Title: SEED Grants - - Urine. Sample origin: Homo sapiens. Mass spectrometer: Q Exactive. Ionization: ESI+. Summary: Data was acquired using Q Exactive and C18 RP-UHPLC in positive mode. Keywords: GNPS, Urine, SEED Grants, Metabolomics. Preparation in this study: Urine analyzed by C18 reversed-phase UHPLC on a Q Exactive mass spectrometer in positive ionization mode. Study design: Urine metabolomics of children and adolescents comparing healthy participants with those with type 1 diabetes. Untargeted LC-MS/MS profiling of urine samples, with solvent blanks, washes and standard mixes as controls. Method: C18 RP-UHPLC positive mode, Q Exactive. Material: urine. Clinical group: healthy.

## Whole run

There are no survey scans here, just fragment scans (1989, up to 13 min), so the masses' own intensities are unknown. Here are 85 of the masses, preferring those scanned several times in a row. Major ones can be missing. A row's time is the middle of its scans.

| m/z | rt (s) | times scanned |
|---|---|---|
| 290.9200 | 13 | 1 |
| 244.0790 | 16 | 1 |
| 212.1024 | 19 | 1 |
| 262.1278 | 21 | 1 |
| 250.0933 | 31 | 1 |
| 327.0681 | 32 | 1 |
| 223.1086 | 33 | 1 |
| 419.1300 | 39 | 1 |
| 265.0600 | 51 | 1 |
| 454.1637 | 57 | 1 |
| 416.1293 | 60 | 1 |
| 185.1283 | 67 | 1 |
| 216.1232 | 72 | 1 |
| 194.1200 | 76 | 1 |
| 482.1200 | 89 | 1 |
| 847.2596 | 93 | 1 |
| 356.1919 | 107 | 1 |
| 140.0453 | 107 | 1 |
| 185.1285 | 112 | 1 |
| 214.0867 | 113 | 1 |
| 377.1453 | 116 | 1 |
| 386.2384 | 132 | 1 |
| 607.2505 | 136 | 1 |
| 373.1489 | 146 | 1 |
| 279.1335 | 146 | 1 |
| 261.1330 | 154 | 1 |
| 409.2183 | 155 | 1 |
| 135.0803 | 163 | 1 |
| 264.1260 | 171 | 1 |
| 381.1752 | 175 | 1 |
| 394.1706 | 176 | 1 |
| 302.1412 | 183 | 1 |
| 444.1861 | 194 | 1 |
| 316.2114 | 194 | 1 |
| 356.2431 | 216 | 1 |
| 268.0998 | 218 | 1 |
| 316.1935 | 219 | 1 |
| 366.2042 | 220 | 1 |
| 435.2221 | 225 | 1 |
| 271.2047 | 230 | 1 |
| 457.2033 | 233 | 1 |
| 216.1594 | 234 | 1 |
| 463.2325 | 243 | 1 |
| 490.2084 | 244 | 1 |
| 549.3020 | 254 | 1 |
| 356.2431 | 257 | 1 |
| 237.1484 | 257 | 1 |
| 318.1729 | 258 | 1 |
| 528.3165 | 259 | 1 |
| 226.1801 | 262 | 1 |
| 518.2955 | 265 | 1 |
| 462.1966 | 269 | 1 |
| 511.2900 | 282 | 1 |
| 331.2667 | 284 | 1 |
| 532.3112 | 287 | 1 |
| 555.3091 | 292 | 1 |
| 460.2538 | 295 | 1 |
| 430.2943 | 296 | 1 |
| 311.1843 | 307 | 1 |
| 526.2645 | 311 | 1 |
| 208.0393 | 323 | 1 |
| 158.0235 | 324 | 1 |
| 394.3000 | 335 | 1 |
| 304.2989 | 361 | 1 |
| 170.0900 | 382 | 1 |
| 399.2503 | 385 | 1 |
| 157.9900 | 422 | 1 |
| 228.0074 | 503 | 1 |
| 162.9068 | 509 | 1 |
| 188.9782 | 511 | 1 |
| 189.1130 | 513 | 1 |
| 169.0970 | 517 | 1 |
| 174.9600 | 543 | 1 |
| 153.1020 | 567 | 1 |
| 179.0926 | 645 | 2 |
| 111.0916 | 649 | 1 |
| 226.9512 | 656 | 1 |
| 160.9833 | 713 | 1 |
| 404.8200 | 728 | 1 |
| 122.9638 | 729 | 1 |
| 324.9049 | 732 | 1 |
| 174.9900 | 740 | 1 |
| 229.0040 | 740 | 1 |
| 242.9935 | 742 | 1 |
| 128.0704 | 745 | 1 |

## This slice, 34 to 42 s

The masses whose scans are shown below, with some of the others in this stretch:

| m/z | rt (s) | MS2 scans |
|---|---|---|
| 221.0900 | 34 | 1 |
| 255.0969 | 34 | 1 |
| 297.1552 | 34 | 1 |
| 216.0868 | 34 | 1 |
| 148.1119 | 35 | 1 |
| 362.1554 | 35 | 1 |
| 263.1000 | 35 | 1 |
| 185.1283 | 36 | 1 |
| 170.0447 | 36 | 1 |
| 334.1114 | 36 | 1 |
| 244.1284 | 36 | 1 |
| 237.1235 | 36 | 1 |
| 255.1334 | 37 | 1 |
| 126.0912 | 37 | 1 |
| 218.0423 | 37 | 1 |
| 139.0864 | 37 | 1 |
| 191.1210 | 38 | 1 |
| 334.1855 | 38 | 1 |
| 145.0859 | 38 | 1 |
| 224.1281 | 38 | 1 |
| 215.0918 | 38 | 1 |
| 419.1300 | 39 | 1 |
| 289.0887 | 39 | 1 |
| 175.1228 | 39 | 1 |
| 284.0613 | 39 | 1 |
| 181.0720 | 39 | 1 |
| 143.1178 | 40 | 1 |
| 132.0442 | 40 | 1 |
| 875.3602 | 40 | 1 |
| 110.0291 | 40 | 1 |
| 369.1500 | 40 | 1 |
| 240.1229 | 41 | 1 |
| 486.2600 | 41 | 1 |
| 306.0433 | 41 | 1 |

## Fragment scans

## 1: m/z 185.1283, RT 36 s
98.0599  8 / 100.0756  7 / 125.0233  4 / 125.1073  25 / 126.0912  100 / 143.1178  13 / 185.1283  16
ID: [M+H]+ of C9H16N2O2, probably N-[3-(2-oxopyrrolidin-1-yl)propyl]acetamide, CC(=O)NCCCN1CCCC1=O. Likely class: Pyrrolidines.
Chance of each structure for C9H16N2O2 [M+H]+: N-[3-(2-oxopyrrolidin-1-yl)propyl]acetamide, CC(=O)NCCCN1CCCC1=O 0.76; something else 0.24
Peak formulas, by exact mass: 98.0599 C5H8NO+; 100.0756 C5H10NO+; 125.1073 C7H13N2+; 126.0912 C7H12NO+ (piece *CCCN1CCCC1=O); 143.1178 C7H15N2O+; 185.1283 C9H17N2O2+ (precursor)

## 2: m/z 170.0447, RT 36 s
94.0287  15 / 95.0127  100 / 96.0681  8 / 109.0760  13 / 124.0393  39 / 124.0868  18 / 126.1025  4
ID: Tentatively N-(2-furoyl)glycine, O=C(O)CNC(=O)c1ccco1 (C7H7NO4, [M+H]+). This scan alone may not settle the call.
Chance of each structure for C7H7NO4 [M+H]+: N-(2-furoyl)glycine, O=C(O)CNC(=O)c1ccco1 0.55; something else 0.45
Peak formulas, by exact mass: 94.0287 C5H4NO+; 95.0127 C5H3O2+; 124.0393 C6H6NO2+

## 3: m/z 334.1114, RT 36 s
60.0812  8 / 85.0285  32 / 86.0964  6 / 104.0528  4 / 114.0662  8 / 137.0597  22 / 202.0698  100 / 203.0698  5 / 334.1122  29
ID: Likely formula C12H17N5O5 ([M+Na]+, ion C12H17N5NaO5+).
Chance of each structure for C12H17N5O5 [M+Na]+: N2,N2-Dimethylguanosine, CN(C)c1nc2c(ncn2C2OC(CO)C(O)C2O)c(=O)[nH]1 0.23; something else 0.77
Peak formulas, by exact mass: 60.0812 C3H10N+; 85.0285 C4H5O2+; 86.0964 C5H12N+; 114.0662 C4H8N3O+; 137.0597 C8H9O2+; 202.0698 C7H9N5NaO+; 334.1122 C12H17N5NaO5+ (precursor)

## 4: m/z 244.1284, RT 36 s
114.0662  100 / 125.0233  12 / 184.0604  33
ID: Tentative composition C10H18N3O4+. This ion alone may not settle the call.
Peak formulas, by exact mass: 114.0662 C4H8N3O+; 125.0233 C6H5O3+; 184.0604 C8H10NO4+

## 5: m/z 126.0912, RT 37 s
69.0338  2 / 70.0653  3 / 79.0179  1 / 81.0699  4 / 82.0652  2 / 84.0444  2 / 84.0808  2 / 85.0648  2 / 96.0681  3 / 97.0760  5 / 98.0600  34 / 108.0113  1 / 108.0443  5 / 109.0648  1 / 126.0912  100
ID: Ion formula C7H12NO+; adduct and structure open. Possibly formed in the source.
Peak formulas, by exact mass: 69.0338 C4H5O+; 70.0653 C4H8N+; 81.0699 C6H9+; 82.0652 C5H8N+; 84.0444 C4H6NO+; 84.0808 C5H10N+; 85.0648 C5H9O+; 98.0600 C5H8NO+; 109.0648 C7H9O+; 126.0912 C7H12NO+ (precursor)

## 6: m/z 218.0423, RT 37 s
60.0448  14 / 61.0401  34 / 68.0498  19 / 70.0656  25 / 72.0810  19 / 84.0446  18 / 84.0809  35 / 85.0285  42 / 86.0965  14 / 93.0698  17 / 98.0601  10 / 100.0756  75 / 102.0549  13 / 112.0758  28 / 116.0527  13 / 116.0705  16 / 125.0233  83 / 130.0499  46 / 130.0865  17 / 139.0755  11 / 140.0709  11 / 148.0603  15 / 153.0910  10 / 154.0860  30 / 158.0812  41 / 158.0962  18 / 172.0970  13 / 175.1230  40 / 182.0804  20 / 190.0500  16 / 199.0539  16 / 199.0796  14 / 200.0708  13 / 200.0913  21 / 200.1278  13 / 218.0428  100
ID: Low-mass fragments fit 130.0499 C5H8NO3+, 125.0233 C6H5O3+, 98.0601 C5H8NO+, 93.0698 C7H9+, 85.0285 C4H5O2+, 84.0446 C4H6NO+, 68.0498 C4H6N+, 60.0448 C2H6NO+. Possible markers: 84.0446 (glutamate or glutamine fragment). Formula: undetermined. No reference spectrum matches.

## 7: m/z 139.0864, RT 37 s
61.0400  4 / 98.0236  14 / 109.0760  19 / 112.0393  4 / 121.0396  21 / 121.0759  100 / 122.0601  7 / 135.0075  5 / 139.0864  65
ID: Likely formula C7H10N2O ([M+H]+, ion C7H11N2O+).
Peak formulas, by exact mass: 109.0760 C6H9N2+; 121.0759 C7H9N2+; 122.0601 C7H8NO+; 139.0864 C7H11N2O+ (precursor)

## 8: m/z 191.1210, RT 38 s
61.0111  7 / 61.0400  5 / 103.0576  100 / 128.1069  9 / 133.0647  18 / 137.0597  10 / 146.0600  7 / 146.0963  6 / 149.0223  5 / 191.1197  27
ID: Tentative composition C8H19N2OS+.
Peak formulas, by exact mass: 61.0111 C2H5S+; 103.0576 C5H11S+; 128.1069 C7H14NO+; 191.1197 C8H19N2OS+ (precursor)

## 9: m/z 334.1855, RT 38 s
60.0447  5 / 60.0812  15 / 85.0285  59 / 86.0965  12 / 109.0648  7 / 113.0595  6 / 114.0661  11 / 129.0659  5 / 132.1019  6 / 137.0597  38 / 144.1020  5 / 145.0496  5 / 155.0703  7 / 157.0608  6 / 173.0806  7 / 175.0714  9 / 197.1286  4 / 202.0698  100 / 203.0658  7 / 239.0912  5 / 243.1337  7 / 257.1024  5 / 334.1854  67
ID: Ion formula C15H28NO7+; adduct and structure open.
Peak formulas, by exact mass: 60.0447 C2H6NO+; 60.0812 C3H10N+; 85.0285 C4H5O2+; 86.0965 C5H12N+; 109.0648 C7H9O+; 113.0595 C6H9O2+; 132.1019 C6H14NO2+; 137.0597 C8H9O2+; 144.1020 C7H14NO2+; 145.0496 C6H9O4+; 155.0703 C8H11O3+; 173.0806 C8H13O4+; 239.0912 C12H15O5+; 257.1024 C12H17O6+; 334.1854 C15H28NO7+ (precursor)

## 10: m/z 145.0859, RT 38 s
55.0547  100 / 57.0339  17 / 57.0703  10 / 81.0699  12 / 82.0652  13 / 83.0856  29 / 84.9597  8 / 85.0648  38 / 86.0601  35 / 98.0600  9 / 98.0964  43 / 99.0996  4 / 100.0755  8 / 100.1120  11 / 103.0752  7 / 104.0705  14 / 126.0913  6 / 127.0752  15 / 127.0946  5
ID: Ion formula C7H13O3+; adduct and structure open.
Peak formulas, by exact mass: 55.0547 C4H7+; 57.0339 C3H5O+; 57.0703 C4H9+; 81.0699 C6H9+; 83.0856 C6H11+; 85.0648 C5H9O+; 103.0752 C5H11O2+; 127.0752 C7H11O2+

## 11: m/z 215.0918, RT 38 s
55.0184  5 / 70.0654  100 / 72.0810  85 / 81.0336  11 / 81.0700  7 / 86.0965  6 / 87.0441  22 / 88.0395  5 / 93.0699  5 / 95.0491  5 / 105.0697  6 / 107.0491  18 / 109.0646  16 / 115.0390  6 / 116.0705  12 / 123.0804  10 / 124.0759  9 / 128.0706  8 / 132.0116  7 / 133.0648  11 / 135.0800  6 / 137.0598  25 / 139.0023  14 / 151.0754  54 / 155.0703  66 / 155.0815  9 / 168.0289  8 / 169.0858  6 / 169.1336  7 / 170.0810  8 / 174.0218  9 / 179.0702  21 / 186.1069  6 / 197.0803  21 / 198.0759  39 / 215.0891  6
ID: Losses from the precursor: 2 H2O to 179.0702, C2H4O2 to 155.0703, CH2O2 + H2O to 151.0754. Low-mass fragments fit 170.0810 C8H12NO3+, 155.0815 C7H11N2O2+, 155.0703 C8H11O3+, 124.0759 C7H10NO+, 123.0804 C8H11O+, 115.0390 C5H7O3+, 109.0646 C7H9O+, 107.0491 C7H7O+, 105.0697 C8H9+, 95.0491 C6H7O+, 93.0699 C7H9+, 87.0441 C4H7O2+, 81.0700 C6H9+, 81.0336 C5H5O+, 72.0810 C4H10N+, 70.0654 C4H8N+, 55.0184 C3H3O+. Possible markers: 70.0654 (proline immonium). Formula: undetermined. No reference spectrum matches.

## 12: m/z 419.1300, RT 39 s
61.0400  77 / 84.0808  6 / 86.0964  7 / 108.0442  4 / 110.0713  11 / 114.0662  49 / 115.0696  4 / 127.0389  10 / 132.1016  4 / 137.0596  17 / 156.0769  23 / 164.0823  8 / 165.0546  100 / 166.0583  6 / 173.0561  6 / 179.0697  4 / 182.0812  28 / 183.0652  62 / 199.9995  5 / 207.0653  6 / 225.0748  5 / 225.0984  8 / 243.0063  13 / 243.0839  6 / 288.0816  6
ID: Low-mass fragments fit 173.0561 C6H9N2O4+, 156.0769 C6H10N3O2+, 127.0389 C6H7O3+, 114.0662 C4H8N3O+, 110.0713 C5H8N3+, 86.0964 C5H12N+, 84.0808 C5H10N+. Ranked ion formulas (unconfirmed): C17H19N6O7+ 0.18. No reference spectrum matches.

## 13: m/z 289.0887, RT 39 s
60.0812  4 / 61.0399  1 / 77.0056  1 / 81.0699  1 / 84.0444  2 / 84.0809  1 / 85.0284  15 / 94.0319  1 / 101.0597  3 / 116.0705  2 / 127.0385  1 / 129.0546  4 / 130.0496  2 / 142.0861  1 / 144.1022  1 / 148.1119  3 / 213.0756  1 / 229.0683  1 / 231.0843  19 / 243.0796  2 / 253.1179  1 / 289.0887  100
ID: Low-mass fragments fit 130.0496 C5H8NO3+, 129.0546 C6H9O3+, 116.0705 C5H10NO2+, 101.0597 C5H9O2+, 85.0284 C4H5O2+, 84.0809 C5H10N+, 84.0444 C4H6NO+, 60.0812 C3H10N+. Possible markers: 85.0284 (the acylcarnitine marker). Formula: undetermined. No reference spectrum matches.

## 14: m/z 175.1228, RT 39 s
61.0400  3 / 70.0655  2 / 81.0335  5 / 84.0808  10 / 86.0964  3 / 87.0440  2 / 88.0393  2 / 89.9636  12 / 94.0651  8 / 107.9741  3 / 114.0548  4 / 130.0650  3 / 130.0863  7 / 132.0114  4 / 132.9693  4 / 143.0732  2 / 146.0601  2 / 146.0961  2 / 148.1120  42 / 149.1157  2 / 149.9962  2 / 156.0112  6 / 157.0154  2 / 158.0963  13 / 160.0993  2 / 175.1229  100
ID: Ion formula C11H15N2+; adduct and structure open. Possibly formed in the source.
Peak formulas, by exact mass: 70.0655 C4H8N+; 84.0808 C5H10N+; 86.0964 C5H12N+; 94.0651 C6H8N+; 130.0650 C9H8N+; 146.0961 C10H12N+; 148.1120 C10H14N+; 158.0963 C11H12N+; 175.1229 C11H15N2+ (precursor)

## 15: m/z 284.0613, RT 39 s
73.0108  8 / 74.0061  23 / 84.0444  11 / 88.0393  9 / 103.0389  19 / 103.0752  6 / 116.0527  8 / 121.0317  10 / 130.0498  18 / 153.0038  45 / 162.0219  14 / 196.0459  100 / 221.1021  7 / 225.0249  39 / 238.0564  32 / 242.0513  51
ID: Tentative composition C9H18NO5S2+.
Peak formulas, by exact mass: 73.0108 C3H5S+; 74.0061 C2H4NS+; 84.0444 C4H6NO+; 88.0393 C3H6NO2+; 103.0389 C4H7O3+; 103.0752 C5H11O2+; 116.0527 C5H10NS+; 121.0317 C4H9O2S+; 130.0498 C5H8NO3+; 153.0038 C4H9O2S2+; 162.0219 C5H8NO3S+; 196.0459 C6H14NO2S2+; 225.0249 C7H13O4S2+; 238.0564 C8H16NO3S2+; 242.0513 C7H16NO4S2+

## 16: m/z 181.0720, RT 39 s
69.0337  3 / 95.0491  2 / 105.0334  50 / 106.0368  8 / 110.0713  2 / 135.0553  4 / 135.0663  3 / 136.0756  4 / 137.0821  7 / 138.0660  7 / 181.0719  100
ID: Ion formula C7H9N4O2+; adduct and structure open.

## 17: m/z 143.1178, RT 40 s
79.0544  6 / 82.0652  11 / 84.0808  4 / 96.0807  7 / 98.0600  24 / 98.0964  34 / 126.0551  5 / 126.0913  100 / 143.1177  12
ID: Ion formula C7H15N2O+; adduct and structure open.
Peak formulas, by exact mass: 79.0544 C6H7+; 82.0652 C5H8N+; 84.0808 C5H10N+; 96.0807 C6H10N+; 98.0600 C5H8NO+; 98.0964 C6H12N+; 126.0913 C7H12NO+; 143.1177 C7H15N2O+ (precursor)

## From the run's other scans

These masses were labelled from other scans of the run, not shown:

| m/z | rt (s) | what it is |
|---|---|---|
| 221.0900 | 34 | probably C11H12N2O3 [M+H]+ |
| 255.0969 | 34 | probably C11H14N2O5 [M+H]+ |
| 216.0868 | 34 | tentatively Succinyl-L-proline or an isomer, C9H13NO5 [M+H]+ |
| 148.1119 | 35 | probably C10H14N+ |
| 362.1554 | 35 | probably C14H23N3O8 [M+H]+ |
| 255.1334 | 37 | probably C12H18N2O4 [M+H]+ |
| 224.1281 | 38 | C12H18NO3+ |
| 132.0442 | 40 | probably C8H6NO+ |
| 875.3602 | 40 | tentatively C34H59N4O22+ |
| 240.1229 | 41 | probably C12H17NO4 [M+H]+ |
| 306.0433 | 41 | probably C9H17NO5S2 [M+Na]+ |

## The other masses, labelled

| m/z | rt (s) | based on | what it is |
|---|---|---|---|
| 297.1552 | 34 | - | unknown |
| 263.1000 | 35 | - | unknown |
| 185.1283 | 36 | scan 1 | likely N-[3-(2-oxopyrrolidin-1-yl)propyl]acetamide, C9H16N2O2 [M+H]+ |
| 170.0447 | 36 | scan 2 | tentatively N-(2-furoyl)glycine, C7H7NO4 [M+H]+ |
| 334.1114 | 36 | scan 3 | probably C12H17N5O5 [M+Na]+ |
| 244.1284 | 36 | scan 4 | tentatively C10H18N3O4+ |
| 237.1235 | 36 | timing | probably [M+H-H2O]+ of the molecule that gives 255.1334 (C12H18N2O4) |
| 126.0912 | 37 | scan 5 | C7H12NO+ |
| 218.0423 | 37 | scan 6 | unknown |
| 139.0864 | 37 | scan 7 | probably C7H10N2O [M+H]+ |
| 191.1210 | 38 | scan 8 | tentatively C8H19N2OS+ |
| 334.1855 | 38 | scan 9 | C15H28NO7+ |
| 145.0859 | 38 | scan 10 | C7H13O3+ |
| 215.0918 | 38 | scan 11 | unknown |
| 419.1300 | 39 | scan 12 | unknown |
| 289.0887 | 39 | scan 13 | unknown |
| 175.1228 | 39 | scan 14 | C11H15N2+ |
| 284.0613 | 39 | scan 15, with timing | probably [M+H]+ of the molecule that gives 306.0433 (C9H17NO5S2) |
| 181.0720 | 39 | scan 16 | probably C7H9N4O2+ |
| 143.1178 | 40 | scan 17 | C7H15N2O+ |
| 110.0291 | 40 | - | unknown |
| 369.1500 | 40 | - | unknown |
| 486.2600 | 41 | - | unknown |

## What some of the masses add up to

- At 37 s, 2 masses probably come from one molecule, C12H18N2O4: 255.1334 [M+H]+ and 237.1235 [M+H-H2O]+.
- At 41 s, 2 masses probably come from one molecule, C9H17NO5S2: 306.0433 [M+Na]+ and 284.0613 [M+H]+.